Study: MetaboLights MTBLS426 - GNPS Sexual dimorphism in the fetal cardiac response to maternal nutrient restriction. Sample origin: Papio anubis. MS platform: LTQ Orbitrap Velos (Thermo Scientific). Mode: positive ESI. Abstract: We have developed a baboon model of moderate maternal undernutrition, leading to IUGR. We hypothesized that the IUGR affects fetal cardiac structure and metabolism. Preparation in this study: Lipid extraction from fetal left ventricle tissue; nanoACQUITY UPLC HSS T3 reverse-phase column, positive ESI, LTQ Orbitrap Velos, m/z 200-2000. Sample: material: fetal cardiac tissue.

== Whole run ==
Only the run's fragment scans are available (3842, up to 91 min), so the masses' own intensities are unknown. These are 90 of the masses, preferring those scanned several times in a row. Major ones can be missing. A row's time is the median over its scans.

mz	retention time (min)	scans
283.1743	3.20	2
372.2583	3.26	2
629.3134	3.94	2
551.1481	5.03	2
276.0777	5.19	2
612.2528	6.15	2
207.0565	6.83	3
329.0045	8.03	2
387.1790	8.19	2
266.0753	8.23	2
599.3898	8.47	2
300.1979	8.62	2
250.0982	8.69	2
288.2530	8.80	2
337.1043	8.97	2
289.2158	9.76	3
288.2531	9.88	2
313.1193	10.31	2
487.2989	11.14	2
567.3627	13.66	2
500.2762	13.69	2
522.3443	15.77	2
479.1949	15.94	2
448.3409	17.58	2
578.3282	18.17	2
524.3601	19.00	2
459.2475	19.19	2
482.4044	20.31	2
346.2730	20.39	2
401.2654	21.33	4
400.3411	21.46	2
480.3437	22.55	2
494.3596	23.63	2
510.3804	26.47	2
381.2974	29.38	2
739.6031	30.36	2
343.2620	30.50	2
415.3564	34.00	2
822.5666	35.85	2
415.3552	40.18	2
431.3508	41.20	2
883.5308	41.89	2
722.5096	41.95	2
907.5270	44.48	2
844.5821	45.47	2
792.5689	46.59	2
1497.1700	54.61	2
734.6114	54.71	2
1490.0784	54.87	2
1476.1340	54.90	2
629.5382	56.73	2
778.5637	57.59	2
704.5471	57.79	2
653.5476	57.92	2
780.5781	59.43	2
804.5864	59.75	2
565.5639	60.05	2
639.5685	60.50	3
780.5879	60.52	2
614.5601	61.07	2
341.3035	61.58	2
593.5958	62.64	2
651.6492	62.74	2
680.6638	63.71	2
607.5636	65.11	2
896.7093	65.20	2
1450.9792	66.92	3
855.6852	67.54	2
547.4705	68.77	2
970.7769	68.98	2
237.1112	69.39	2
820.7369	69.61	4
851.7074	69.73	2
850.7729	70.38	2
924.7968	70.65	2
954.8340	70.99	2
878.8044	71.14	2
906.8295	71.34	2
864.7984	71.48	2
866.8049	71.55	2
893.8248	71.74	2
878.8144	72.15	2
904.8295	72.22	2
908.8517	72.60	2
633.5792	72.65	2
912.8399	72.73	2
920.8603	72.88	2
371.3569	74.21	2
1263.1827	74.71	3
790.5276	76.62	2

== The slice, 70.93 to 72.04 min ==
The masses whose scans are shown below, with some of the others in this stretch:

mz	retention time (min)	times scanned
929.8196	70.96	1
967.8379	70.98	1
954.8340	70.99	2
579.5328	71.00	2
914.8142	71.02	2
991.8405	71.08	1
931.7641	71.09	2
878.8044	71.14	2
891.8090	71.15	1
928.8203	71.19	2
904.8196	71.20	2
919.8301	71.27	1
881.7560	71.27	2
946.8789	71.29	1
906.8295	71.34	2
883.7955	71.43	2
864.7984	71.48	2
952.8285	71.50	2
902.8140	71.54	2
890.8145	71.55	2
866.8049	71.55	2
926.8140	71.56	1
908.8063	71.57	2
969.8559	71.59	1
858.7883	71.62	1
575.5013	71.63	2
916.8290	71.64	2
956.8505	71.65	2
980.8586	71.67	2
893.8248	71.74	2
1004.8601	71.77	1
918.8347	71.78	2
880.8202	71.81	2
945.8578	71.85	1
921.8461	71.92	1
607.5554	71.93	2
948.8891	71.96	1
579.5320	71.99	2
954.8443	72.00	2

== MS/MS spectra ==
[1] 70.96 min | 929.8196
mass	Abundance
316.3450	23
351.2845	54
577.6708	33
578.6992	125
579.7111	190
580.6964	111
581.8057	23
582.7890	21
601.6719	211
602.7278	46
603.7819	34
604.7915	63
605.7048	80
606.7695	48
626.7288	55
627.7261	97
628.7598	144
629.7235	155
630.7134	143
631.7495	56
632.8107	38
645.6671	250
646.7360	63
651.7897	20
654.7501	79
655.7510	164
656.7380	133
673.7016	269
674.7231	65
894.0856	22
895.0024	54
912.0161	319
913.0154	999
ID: Best ion formula, uncertain: C58H109N2O6+. This ion alone may not settle the call.

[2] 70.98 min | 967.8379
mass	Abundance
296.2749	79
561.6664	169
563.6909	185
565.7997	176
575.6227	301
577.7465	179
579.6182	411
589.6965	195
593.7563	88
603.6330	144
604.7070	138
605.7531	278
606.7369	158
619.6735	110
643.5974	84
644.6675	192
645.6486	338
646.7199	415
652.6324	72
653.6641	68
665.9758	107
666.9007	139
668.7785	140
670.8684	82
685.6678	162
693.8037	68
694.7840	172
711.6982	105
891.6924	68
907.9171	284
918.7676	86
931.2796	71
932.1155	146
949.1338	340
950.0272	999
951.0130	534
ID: Best ion formula, uncertain: C61H111N2O6+. This ion alone may not settle the call.

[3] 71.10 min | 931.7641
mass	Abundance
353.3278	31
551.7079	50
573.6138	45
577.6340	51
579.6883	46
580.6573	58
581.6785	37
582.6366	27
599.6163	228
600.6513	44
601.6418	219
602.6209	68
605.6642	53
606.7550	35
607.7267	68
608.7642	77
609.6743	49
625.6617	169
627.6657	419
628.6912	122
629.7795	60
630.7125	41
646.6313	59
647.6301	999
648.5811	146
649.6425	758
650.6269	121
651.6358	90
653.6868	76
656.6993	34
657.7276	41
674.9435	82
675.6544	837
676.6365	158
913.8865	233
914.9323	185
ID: Best ion formula, uncertain: C59H104NaO6+. This ion alone may not settle the call.

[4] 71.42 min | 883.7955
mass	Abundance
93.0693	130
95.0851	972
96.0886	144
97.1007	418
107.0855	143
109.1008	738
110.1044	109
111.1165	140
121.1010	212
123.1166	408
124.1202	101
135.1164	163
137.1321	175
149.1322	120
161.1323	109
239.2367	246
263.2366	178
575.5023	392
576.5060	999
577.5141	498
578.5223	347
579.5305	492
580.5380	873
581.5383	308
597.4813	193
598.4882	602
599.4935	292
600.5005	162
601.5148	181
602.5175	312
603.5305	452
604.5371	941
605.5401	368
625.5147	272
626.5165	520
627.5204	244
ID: Fragments with one fitting formula: 161.1323 C12H17+, 149.1322 C11H17+, 137.1321 C10H17+, 135.1164 C10H15+, 123.1166 C9H15+, 121.1010 C9H13+, 111.1165 C8H15+, 109.1008 C8H13+, 107.0855 C8H11+, 97.1007 C7H13+, 95.0851 C7H11+, 93.0693 C7H9+.

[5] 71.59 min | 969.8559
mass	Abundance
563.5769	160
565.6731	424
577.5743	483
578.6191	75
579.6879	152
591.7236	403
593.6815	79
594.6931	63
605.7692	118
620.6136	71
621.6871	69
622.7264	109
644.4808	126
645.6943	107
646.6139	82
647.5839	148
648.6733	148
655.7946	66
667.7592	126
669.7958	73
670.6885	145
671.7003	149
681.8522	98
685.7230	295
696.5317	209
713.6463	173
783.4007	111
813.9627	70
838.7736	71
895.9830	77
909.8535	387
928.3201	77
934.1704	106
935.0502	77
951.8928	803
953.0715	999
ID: Best ion formula, uncertain: C61H113N2O6+. This ion alone may not settle the call.

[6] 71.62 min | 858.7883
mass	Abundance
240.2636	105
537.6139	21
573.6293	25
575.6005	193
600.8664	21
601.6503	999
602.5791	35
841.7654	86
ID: Best ion formula, uncertain: C55H104NO5+.
Peak formulas, by exact mass: 841.7654 = C55H101O5+ (loss of NH3)

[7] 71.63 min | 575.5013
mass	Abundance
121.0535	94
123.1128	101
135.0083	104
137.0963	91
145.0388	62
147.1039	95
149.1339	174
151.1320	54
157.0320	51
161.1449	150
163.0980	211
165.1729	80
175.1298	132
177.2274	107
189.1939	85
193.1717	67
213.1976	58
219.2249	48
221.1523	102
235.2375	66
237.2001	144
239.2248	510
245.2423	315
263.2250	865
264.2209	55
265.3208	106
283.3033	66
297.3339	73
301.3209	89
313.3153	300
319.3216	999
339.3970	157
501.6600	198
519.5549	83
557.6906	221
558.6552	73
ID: Ion formula C37H67O4+; adduct and structure open. This scan alone may not settle the call. Much of the strong signal is not assigned to this ion.

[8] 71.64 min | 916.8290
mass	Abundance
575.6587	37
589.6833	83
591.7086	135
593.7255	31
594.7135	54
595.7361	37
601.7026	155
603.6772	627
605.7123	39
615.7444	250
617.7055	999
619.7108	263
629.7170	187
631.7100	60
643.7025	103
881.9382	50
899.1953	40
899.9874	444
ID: Best ion formula, uncertain: C58H110NO6+.

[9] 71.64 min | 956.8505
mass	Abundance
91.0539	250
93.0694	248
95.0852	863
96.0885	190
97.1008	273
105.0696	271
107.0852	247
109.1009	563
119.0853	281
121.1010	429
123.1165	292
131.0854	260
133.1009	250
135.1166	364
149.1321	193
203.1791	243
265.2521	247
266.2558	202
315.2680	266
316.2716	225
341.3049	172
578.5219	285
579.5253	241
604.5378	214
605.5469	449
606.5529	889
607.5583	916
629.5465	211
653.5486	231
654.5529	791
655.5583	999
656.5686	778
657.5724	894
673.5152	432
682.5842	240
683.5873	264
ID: Best ion formula, uncertain: C61H112NO6+. The selected precursor is its M+2 isotope peak.

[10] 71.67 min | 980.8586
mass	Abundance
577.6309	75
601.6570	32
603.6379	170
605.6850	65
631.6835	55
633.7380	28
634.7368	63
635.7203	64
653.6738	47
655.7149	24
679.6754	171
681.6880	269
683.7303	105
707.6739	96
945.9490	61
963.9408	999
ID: Best ion formula, uncertain: C63H114NO6+. Much of the strong signal is not assigned to this ion.

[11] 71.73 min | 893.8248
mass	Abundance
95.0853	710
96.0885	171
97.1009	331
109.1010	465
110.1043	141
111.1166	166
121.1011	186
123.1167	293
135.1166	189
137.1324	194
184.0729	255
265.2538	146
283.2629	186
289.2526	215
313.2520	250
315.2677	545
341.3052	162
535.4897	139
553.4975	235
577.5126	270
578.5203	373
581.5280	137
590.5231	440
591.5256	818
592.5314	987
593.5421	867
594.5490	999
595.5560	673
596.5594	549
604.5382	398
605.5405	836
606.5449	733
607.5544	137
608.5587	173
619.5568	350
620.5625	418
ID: Best ion formula, uncertain: C55H109N2O6+. This ion alone may not settle the call.
Peak formulas, by exact mass: 95.0853 = C7H11+; 97.1009 = C7H13+; 109.1010 = C8H13+; 111.1166 = C8H15+; 121.1011 = C9H13+; 123.1167 = C9H15+; 135.1166 = C10H15+; 137.1324 = C10H17+; 283.2629 = C18H35O2+; 289.2526 = C20H33O+; 313.2520 = C22H33O+; 315.2677 = C22H35O+; 341.3052 = C21H41O3+; 577.5126 = C32H69N2O6+; 592.5314 = C37H70NO4+; 596.5594 = C37H74NO4+; 606.5449 = C38H72NO4+; 608.5587 = C38H74NO4+; 620.5625 = C39H74NO4+

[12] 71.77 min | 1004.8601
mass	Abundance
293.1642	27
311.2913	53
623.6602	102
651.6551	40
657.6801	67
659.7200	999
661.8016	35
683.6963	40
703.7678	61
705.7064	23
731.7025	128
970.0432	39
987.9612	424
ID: Best ion formula, uncertain: C65H114NO6+.

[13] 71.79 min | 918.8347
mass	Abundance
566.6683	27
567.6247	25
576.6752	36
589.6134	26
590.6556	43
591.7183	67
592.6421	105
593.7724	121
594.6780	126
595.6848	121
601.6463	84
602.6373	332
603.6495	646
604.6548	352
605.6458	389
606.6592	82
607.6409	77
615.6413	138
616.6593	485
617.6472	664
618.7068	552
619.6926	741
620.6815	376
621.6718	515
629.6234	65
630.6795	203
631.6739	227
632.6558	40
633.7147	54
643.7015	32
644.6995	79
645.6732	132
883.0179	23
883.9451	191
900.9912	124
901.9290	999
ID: Best ion formula, uncertain: C58H110NO6+. The selected precursor is its M+2 isotope peak.

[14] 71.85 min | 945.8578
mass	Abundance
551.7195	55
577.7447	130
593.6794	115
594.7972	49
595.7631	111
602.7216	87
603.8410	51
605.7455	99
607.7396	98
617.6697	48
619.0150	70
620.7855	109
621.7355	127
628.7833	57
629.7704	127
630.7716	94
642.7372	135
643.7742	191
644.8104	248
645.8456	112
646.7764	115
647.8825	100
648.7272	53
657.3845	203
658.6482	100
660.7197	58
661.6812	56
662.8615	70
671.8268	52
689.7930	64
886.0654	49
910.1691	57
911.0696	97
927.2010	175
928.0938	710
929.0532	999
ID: Best ion formula, uncertain: C59H113N2O6+. This ion alone may not settle the call.

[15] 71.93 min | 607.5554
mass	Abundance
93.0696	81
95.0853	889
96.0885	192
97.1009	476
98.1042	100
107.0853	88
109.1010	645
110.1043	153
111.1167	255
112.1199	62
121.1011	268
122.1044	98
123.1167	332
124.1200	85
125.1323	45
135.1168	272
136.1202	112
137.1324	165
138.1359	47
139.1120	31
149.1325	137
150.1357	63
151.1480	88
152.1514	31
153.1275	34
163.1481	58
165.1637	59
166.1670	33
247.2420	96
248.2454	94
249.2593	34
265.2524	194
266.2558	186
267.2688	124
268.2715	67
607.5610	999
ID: Fragments with one fitting formula: 165.1637 C12H21+, 163.1481 C12H19+, 151.1480 C11H19+, 149.1325 C11H17+, 137.1324 C10H17+, 135.1168 C10H15+, 125.1323 C9H17+, 123.1167 C9H15+, 121.1011 C9H13+, 111.1167 C8H15+, 109.1010 C8H13+, 107.0853 C8H11+, 97.1009 C7H13+, 95.0853 C7H11+, 93.0696 C7H9+. Candidate ion formulas, none certain: C39H76O2P+ 0.83. If right, neutral C39H75O2P, [M+H]+.

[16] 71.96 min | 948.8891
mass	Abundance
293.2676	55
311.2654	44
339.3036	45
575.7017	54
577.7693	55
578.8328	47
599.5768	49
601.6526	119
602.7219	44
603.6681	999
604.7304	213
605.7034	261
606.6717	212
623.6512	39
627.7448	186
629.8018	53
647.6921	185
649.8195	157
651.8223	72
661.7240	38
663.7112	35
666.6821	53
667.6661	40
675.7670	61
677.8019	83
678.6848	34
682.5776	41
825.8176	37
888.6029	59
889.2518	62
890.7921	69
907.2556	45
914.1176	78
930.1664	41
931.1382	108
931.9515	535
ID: Best ion formula, uncertain: C60H118NO6+. This scan alone may not settle the call.

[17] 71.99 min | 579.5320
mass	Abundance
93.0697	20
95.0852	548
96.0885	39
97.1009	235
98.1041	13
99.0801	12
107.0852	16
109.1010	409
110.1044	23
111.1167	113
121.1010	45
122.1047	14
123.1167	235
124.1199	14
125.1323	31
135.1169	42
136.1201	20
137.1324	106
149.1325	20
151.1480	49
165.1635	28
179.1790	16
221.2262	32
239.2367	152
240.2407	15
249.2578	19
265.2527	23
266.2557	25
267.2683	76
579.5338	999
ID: Best ion formula, uncertain: C37H71O4+.
Peak formulas, by exact mass: 95.0852 = C7H11+; 97.1009 = C7H13+; 109.1010 = C8H13+; 111.1167 = C8H15+; 121.1010 = C9H13+; 123.1167 = C9H15+; 125.1323 = C9H17+; 135.1169 = C10H15+; 137.1324 = C10H17+; 151.1480 = C11H19+; 165.1635 = C12H21+; 221.2262 = C16H29+; 239.2367 = C16H31O+; 265.2527 = C18H33O+; 267.2683 = C18H35O+; 579.5338 = C37H71O4+ (precursor)

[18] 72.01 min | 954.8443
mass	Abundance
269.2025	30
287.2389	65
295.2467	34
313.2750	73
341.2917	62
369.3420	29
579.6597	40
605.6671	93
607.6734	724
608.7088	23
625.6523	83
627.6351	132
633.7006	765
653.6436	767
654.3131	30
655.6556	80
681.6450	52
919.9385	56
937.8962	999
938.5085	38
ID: Best ion formula, uncertain: C61H112NO6+.

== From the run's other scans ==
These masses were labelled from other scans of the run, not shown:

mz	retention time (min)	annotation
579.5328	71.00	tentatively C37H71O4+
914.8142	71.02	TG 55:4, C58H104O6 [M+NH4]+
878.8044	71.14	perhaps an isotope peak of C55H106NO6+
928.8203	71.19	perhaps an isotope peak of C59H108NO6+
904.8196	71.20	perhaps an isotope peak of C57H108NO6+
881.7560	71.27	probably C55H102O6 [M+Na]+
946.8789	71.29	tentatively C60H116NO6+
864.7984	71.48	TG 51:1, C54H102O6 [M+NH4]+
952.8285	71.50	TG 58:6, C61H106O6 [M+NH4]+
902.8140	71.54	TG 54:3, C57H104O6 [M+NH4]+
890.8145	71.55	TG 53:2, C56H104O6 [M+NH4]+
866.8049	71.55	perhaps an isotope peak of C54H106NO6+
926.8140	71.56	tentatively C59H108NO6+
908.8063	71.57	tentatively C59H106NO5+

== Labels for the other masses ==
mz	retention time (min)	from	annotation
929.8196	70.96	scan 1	tentatively C58H109N2O6+
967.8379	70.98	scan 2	tentatively C61H111N2O6+
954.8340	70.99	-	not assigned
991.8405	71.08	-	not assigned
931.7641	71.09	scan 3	tentatively C59H104NaO6+
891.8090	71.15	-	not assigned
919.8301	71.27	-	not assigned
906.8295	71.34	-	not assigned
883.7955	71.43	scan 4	not assigned
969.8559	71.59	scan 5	tentatively C61H113N2O6+
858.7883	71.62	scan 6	tentatively C55H104NO5+
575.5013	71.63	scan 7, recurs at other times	probably C37H67O4+ (the spectrum may be mixed) (perhaps background, or a peak's tail)
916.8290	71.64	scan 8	tentatively C58H110NO6+
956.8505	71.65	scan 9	perhaps an isotope peak of C61H112NO6+
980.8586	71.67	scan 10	tentatively C63H114NO6+ (the spectrum may be mixed)
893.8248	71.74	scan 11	tentatively C55H109N2O6+
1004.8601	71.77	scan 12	tentatively C65H114NO6+
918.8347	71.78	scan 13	perhaps an isotope peak of C58H110NO6+
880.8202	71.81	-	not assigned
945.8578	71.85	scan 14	tentatively C59H113N2O6+
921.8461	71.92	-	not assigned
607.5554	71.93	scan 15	not assigned
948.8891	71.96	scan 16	tentatively C60H118NO6+
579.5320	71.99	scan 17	tentatively C37H71O4+
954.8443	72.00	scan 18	tentatively C61H112NO6+